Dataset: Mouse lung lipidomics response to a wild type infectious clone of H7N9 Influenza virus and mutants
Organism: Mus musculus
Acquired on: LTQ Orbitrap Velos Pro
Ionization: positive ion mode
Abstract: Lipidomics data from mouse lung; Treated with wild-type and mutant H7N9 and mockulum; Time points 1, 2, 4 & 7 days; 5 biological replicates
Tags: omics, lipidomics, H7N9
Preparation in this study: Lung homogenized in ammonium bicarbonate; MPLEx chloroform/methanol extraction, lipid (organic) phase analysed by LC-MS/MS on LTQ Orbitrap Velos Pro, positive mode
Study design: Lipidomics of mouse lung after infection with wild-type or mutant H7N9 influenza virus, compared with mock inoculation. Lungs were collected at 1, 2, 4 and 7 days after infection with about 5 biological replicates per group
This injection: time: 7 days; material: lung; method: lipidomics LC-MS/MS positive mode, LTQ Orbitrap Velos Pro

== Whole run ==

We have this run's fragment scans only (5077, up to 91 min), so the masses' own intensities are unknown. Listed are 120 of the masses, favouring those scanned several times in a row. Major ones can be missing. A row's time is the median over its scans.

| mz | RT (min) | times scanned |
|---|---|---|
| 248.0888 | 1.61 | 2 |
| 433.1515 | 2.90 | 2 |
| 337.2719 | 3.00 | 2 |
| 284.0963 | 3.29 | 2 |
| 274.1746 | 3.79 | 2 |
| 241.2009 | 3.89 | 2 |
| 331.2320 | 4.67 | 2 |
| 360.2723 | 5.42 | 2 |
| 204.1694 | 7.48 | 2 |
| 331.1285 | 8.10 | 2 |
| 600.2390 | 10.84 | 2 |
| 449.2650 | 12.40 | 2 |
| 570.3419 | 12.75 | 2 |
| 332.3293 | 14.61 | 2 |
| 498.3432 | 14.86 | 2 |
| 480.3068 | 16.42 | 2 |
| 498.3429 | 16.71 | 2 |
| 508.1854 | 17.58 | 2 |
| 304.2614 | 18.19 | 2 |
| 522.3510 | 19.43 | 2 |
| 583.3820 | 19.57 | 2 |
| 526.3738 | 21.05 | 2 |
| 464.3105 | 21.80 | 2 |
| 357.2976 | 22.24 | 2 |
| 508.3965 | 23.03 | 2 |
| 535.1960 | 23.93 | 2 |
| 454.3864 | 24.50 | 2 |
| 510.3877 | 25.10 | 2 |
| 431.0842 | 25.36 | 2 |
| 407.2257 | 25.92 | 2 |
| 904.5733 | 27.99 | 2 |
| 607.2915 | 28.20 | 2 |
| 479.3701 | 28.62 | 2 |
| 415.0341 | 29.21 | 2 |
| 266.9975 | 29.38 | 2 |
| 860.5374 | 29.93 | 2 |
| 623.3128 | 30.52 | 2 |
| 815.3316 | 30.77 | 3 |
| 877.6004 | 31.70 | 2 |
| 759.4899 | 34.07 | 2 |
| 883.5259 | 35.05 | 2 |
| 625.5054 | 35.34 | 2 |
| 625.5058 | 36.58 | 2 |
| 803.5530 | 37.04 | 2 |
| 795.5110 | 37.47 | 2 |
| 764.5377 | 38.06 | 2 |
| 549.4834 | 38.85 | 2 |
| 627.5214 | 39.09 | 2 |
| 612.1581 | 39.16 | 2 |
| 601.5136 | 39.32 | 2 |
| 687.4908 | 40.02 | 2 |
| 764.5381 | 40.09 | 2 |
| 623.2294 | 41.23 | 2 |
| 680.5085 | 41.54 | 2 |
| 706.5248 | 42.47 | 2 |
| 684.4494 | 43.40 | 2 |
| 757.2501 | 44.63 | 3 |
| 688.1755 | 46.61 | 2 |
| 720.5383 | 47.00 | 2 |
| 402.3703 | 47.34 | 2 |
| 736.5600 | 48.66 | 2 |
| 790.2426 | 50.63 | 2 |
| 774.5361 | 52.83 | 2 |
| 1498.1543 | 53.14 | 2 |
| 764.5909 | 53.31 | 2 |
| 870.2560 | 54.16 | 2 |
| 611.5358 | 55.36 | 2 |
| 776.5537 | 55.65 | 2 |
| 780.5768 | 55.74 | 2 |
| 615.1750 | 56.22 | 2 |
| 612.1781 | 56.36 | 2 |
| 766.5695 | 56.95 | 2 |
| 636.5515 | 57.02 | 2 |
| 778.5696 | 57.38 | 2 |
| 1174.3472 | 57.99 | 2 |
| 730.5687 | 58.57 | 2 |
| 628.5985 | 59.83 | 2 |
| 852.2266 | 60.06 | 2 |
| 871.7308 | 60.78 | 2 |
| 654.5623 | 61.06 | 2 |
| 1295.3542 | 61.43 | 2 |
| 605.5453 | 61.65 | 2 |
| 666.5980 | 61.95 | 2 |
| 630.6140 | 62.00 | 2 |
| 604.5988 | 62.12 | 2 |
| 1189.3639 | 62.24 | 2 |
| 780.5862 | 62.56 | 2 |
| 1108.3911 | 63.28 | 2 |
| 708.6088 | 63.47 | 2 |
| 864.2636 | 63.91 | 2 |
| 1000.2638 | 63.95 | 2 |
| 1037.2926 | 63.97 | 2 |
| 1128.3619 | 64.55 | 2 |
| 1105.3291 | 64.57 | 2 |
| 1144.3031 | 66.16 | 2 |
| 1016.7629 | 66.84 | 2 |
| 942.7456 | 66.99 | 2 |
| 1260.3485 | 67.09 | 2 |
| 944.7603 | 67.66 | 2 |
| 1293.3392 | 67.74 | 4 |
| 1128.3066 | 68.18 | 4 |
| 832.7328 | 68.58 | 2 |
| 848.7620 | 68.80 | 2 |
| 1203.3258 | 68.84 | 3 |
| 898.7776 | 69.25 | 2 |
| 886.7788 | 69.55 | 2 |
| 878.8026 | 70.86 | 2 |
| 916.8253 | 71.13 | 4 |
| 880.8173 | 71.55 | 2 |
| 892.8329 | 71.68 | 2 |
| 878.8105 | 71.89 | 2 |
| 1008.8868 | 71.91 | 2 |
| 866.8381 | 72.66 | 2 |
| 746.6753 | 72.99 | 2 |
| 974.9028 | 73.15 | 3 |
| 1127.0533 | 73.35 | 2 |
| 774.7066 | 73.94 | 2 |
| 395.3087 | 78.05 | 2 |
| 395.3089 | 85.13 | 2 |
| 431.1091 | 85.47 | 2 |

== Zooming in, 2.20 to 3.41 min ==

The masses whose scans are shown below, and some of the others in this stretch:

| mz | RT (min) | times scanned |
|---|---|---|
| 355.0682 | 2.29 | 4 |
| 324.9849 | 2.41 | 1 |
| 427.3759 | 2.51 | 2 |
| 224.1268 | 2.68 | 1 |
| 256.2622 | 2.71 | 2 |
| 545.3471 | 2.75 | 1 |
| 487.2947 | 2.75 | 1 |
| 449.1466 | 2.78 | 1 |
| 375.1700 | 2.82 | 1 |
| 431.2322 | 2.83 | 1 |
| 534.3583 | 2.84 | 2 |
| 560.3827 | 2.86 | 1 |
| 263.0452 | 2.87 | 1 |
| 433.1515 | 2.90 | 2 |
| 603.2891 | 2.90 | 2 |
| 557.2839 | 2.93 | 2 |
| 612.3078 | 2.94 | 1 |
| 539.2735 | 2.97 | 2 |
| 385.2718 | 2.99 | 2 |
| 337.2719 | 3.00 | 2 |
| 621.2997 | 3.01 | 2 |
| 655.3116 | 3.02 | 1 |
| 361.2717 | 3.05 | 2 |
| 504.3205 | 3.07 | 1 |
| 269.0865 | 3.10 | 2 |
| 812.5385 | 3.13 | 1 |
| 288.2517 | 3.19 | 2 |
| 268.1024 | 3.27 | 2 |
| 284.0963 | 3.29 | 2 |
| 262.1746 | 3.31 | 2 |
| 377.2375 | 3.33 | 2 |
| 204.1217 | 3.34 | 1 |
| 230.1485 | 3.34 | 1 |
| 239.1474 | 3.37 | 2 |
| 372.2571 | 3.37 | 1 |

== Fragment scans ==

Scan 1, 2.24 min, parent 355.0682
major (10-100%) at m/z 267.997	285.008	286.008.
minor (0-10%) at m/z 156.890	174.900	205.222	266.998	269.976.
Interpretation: Likely siloxane background ion. A better scan would help confirm this. Confidence 0.93.

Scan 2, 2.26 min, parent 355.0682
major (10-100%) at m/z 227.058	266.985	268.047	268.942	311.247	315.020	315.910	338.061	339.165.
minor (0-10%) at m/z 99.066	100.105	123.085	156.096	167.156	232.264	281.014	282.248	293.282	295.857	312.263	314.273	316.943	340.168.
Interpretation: Likely siloxane background ion. A better scan would help confirm this. Confidence 0.93.

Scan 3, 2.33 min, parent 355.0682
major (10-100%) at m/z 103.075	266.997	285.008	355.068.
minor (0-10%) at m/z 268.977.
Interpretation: Likely siloxane background ion. Confidence 0.95.

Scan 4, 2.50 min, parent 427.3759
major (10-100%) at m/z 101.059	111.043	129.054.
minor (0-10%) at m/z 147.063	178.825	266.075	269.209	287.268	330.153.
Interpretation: C26H51O4+; most likely C26H50O4 as [M+H]+. No structure assigned. Confidence 0.99. Likely class: Fatty Acyls.
Ranked candidates for C26H50O4 [M+H]+: bis(8-methylnonyl) hexanedioate, CC(C)CCCCCCCOC(=O)CCCCC(=O)OCCCCCCCC(C)C: 21% | didecyl hexanedioate, CCCCCCCCCCOC(=O)CCCCC(=O)OCCCCCCCCCC: 8% | bis(5-methyl-2-propan-2-ylhexyl) hexanedioate, CC(C)CCC(COC(=O)CCCCC(=O)OCC(CCC(C)C)C(C)C)C(C)C: 3% | none of these: 68%
Annotated peaks: 269.209 = C16H29O3+ | 129.054 = C6H9O3+ | 111.043 = C6H7O2+ | 101.059 = C5H9O2+

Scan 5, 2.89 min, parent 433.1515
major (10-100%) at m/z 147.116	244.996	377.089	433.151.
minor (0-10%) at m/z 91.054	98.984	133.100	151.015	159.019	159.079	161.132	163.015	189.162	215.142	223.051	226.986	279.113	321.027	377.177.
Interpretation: Candidate ion formulas, none certain: C19H31O7P2+ 0.19. Losses from the precursor: C4H8 to 377.089. By mass alone: 161.132 C12H17+, 147.116 C11H15+.

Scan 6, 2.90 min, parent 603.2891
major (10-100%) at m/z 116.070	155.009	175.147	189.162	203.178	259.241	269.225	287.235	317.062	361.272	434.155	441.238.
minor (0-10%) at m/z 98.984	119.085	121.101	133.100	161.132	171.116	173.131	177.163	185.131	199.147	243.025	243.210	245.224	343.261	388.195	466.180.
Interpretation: Tentative composition C29H48O11P+. Confidence 0.73.
Annotated peaks: 441.238 = C23H38O6P+ | 361.272 = C23H37O3+ | 343.261 = C23H35O2+ | 317.062 = C9H18O10P+ | 287.235 = C20H31O+ | 269.225 = C20H29+ | 259.241 = C19H31+ | 245.224 = C18H29+ | 243.025 = C6H12O8P+ | 203.178 = C15H23+ | 199.147 = C15H19+ | 189.162 = C14H21+ | 185.131 = C14H17+ | 175.147 = C13H19+ | 173.131 = C13H17+ | 171.116 = C13H15+ | 161.132 = C12H17+ | 155.009 = C3H8O5P+ | 133.100 = C10H13+ | 119.085 = C9H11+ | 98.984 = H4O4P+

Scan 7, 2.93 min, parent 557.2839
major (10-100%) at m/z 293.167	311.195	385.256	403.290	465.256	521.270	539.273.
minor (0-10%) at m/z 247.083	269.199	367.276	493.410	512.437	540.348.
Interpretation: Likely the lipid LPG 22:6 (C28H45O9P, [M+H]+). A better scan would help confirm this. Confidence 0.79.
Annotated peaks: 539.273 = C28H44O8P+ (H2O lost) | 385.256 = C21H37O6+

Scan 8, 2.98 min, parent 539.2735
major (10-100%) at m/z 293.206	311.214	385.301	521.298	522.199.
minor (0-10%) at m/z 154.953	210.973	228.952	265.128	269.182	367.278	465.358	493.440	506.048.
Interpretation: Comes out with scan 7, and together they fit one molecule, C28H45O9P, as [M+H]+ there and [M+H-H2O]+ here. That would make the ion C28H44O8P+.

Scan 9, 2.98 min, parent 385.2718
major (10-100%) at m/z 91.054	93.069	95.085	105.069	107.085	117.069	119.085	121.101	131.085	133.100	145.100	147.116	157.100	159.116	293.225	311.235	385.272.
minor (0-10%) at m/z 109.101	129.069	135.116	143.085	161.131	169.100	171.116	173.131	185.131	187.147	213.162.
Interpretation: Ion formula C25H37O3+; adduct and structure open. Confidence 1.00.
Annotated peaks: 385.272 = C25H37O3+ precursor | 311.235 = C22H31O+ (C3H6O2 lost) | 293.225 = C22H29+ (C3H8O3 lost) | 213.162 = C16H21+ | 187.147 = C14H19+ | 185.131 = C14H17+ | 173.131 = C13H17+ | 171.116 = C13H15+ | 169.100 = C13H13+ | 161.131 = C12H17+ | 159.116 = C12H15+ | 157.100 = C12H13+ | 147.116 = C11H15+ | 145.100 = C11H13+ | 143.085 = C11H11+ | 135.116 = C10H15+ | 133.100 = C10H13+ | 131.085 = C10H11+ | 129.069 = C10H9+ | 121.101 = C9H13+ | 119.085 = C9H11+ | 117.069 = C9H9+ | 109.101 = C8H13+ | 107.085 = C8H11+ | 105.069 = C8H9+ | 95.085 = C7H11+ | 93.069 = C7H9+ | 91.054 = C7H7+

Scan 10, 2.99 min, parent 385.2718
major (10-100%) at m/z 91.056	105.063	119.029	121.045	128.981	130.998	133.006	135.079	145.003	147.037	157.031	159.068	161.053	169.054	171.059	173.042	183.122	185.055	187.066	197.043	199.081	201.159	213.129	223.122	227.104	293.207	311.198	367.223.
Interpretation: Ion formula C25H37O3+; adduct and structure open. A better scan would help confirm this. Some main peaks are unassigned, so the spectrum may be mixed.

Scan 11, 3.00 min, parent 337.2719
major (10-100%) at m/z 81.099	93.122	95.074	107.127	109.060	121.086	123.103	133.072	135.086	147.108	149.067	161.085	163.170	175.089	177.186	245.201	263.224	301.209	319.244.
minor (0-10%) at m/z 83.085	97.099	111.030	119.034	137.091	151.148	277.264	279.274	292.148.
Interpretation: Ion formula C21H37O3+; adduct and structure open. A better scan would help confirm this. Some main peaks are unassigned, so the spectrum may be mixed.

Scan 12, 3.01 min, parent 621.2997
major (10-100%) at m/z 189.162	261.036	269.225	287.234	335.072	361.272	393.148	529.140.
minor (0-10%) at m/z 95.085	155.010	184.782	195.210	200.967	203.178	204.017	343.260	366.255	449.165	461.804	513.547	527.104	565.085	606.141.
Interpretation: A weak lead: LPI 20:4, C29H49O12P, [M+H]+. Confidence 0.57.
Annotated peaks: 393.148 = C13H30O11P+ | 361.272 = C23H37O3+ | 343.260 = C23H35O2+ | 335.072 = C9H20O11P+ | 287.234 = C20H31O+ | 269.225 = C20H29+ | 261.036 = C6H14O9P+ | 203.178 = C15H23+ | 195.210 = C14H27+ | 189.162 = C14H21+ | 155.010 = C3H8O5P+ | 95.085 = C7H11+

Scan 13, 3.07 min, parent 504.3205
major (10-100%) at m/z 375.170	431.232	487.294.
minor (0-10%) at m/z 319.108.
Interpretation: Tentative composition C29H47NO4P+. Confidence 0.59.
Ranked candidates for C29H43O4P [M+NH4]+: CC(C)(C)c1cc2c(c(C(C)(C)C)c1)OP(=O)(O)Oc1c(cc(C(C)(C)C)cc1C(C)(C)C)C2: 29% | none of these: 71%
Annotated peaks: 487.294 = C29H44O4P+ (NH3 lost) | 431.232 = C25H36O4P+ (C4H11N lost) | 375.170 = C21H28O4P+ | 319.108 = C17H20O4P+

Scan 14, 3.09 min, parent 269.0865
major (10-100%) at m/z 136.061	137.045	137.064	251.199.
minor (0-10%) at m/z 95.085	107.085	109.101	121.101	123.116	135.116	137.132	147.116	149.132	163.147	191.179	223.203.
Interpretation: Losses from the precursor: C5H8O4 to 137.045. By mass alone: 137.045 C5H5N4O+, 136.061 C5H6N5+. Often a marker: 136.061 (protonated adenine); isomers are possible.

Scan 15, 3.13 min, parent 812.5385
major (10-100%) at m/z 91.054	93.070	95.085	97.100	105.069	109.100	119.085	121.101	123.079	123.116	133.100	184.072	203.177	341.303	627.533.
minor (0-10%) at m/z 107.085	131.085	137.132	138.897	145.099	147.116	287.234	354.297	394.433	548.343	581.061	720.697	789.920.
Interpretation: C44H79NO10P+; most likely C44H78NO10P as [M+H]+. No structure assigned. Confidence 0.96. Likely class: Glycerophospholipids.
Annotated peaks: 627.533 = C41H71O4+ | 354.297 = C21H40NO3+ | 341.303 = C21H41O3+ | 184.072 = C5H15NO4P+ | 147.116 = C11H15+ | 145.099 = C11H13+ | 137.132 = C10H17+ | 133.100 = C10H13+ | 131.085 = C10H11+ | 123.116 = C9H15+ | 123.079 = C8H11O+ | 121.101 = C9H13+ | 119.085 = C9H11+ | 109.100 = C8H13+ | 107.085 = C8H11+ | 105.069 = C8H9+ | 97.100 = C7H13+ | 95.085 = C7H11+ | 93.070 = C7H9+ | 91.054 = C7H7+

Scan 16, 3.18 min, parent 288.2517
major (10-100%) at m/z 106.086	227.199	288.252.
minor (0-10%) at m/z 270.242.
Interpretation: Likely Lauryl diethanolamide, CCCCCCCCCCCC(=O)N(CCO)CCO or a close isomer (C16H33NO3, [M+H]+). Confidence 0.83. Likely class: Fatty Acyls.
Ranked candidates for C16H33NO3 [M+H]+: Lauryl diethanolamide, CCCCCCCCCCCC(=O)N(CCO)CCO: 43% | none of these: 57%
Annotated peaks: 288.252 = C16H34NO3+ precursor | 270.242 = C16H32NO2+ (H2O lost) | 227.199 = C14H27O2+ (C2H7NO lost) | 106.086 = C4H12NO2+

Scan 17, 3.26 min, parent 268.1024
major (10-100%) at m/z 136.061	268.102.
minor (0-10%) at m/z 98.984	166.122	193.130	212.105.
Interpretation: Likely Adenosine, Nc1ncnc2c1ncn2C1OC(CO)C(O)C1O (C10H13N5O4, [M+H]+). Confidence 0.75. Likely class: Purine nucleosides.
Ranked candidates for C10H13N5O4 [M+H]+: Adenosine, Nc1ncnc2c1ncn2C1OC(CO)C(O)C1O: 75% | none of these: 25%
Annotated peaks: 268.102 = C10H14N5O4+ precursor | 136.061 = C5H6N5+ protonated adenine

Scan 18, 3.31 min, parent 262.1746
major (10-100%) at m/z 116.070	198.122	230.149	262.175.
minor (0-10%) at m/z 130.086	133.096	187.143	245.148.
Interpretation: C11H24N3O4+; most likely C11H23N3O4 as [M+H]+. No structure assigned. Confidence 0.88. Likely class: Carboxylic acids and derivatives.
Ranked candidates for C11H23N3O4 [M+H]+: COC(=O)NCCCCNCCCNC(=O)OC (in silico): 22% | none of these: 78%
Annotated peaks: 262.175 = C11H24N3O4+ precursor | 245.148 = C11H21N2O4+ (NH3 lost) | 230.149 = C10H20N3O3+ (CH4O lost) | 198.122 = C9H16N3O2+ | 133.096 = C5H13N2O2+ | 130.086 = C6H12NO2+ | 116.070 = C5H10NO2+

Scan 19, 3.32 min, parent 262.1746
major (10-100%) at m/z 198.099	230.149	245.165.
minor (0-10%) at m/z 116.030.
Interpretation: C11H24N3O4+; most likely C11H23N3O4 as [M+H]+. No structure assigned. Confidence 0.82. Likely class: Carboxylic acids and derivatives. A better scan would help confirm this.
Ranked candidates for C11H23N3O4 [M+H]+: COC(=O)NCCCCNCCCNC(=O)OC (in silico): 17% | none of these: 83%
Annotated peaks: 230.149 = C10H20N3O3+ (CH4O lost) | 198.099 = C9H14N2O3+•

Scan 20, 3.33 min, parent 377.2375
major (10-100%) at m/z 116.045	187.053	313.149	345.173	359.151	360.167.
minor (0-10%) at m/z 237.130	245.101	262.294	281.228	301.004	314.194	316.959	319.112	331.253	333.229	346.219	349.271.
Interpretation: Tentative composition C16H33N4O6+. A better scan would help confirm this. Some main peaks are unassigned, so the spectrum may be mixed.

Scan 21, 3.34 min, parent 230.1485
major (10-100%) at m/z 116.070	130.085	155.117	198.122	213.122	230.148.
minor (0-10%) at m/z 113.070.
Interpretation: Ion formula C10H20N3O3+; adduct and structure open. Confidence 0.98.
Annotated peaks: 230.148 = C10H20N3O3+ precursor | 213.122 = C10H17N2O3+ (NH3 lost) | 198.122 = C9H16N3O2+ (CH4O lost) | 155.117 = C8H15N2O+ (C2H5NO2 lost) | 130.085 = C6H12NO2+ | 116.070 = C5H10NO2+

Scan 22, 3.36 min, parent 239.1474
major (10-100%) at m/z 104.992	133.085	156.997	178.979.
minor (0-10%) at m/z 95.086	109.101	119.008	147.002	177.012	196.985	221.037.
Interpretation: Ion formula C10H23O6+; adduct and structure open. A better scan would help confirm this. Some main peaks are unassigned, so the spectrum may be mixed.

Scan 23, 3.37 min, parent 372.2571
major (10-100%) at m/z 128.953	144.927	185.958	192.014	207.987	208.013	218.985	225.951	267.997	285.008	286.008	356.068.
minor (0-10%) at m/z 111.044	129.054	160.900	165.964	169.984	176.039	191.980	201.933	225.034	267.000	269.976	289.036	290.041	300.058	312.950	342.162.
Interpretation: By mass alone: 129.054 C6H9O3+, 111.044 C6H7O2+.

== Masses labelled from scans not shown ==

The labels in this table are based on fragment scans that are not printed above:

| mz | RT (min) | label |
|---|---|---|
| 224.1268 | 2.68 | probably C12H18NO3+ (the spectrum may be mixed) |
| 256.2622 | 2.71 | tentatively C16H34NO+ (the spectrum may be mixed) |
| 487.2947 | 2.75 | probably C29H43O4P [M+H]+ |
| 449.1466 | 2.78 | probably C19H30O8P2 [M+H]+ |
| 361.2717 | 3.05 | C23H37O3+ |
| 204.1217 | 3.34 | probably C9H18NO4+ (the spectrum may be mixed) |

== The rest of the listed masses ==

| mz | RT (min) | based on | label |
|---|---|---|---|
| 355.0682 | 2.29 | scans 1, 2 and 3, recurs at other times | probably a siloxane background ion (perhaps background, or a peak's tail) |
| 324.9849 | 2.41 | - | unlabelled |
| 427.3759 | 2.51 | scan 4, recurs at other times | probably C26H50O4 [M+H]+ (perhaps background, or a peak's tail) |
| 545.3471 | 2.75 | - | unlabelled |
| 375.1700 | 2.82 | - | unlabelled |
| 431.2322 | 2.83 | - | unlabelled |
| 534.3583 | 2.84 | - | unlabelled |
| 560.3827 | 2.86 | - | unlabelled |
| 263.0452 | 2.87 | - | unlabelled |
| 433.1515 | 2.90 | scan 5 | unlabelled |
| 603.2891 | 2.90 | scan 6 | tentatively C29H48O11P+ |
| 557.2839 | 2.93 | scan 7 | likely LPG 22:6, C28H45O9P [M+H]+ |
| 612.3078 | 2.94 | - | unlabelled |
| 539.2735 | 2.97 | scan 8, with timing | probably [M+H-H2O]+ of the molecule that gives 557.2839 (likely LPG 22:6) |
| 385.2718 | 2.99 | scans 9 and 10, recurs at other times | C25H37O3+ (perhaps background, or a peak's tail) |
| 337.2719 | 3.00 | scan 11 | probably C21H37O3+ (the spectrum may be mixed) |
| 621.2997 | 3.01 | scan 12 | tentatively LPI 20:4, C29H49O12P [M+H]+ |
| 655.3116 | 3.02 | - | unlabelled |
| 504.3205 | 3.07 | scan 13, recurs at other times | tentatively C29H47NO4P+ (perhaps background, or a peak's tail) |
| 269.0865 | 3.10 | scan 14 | unlabelled |
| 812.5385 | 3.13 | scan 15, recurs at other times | probably C44H78NO10P [M+H]+ (perhaps background, or a peak's tail) |
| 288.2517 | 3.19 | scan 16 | likely Lauryl diethanolamide or an isomer, C16H33NO3 [M+H]+, usually a lab contaminant |
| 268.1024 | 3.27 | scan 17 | likely Adenosine, C10H13N5O4 [M+H]+ |
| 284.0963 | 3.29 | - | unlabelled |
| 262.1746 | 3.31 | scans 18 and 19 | probably C11H23N3O4 [M+H]+ |
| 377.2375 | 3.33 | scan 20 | tentatively C16H33N4O6+ (the spectrum may be mixed) |
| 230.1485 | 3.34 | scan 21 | C10H20N3O3+ |
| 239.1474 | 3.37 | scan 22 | probably C10H23O6+ (the spectrum may be mixed) |
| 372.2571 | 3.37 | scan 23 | unlabelled |

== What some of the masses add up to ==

- At 2.93 min, 2 masses probably come from one molecule, likely LPG 22:6 (C28H45O9P): 557.2839 [M+H]+ and 539.2735 [M+H-H2O]+.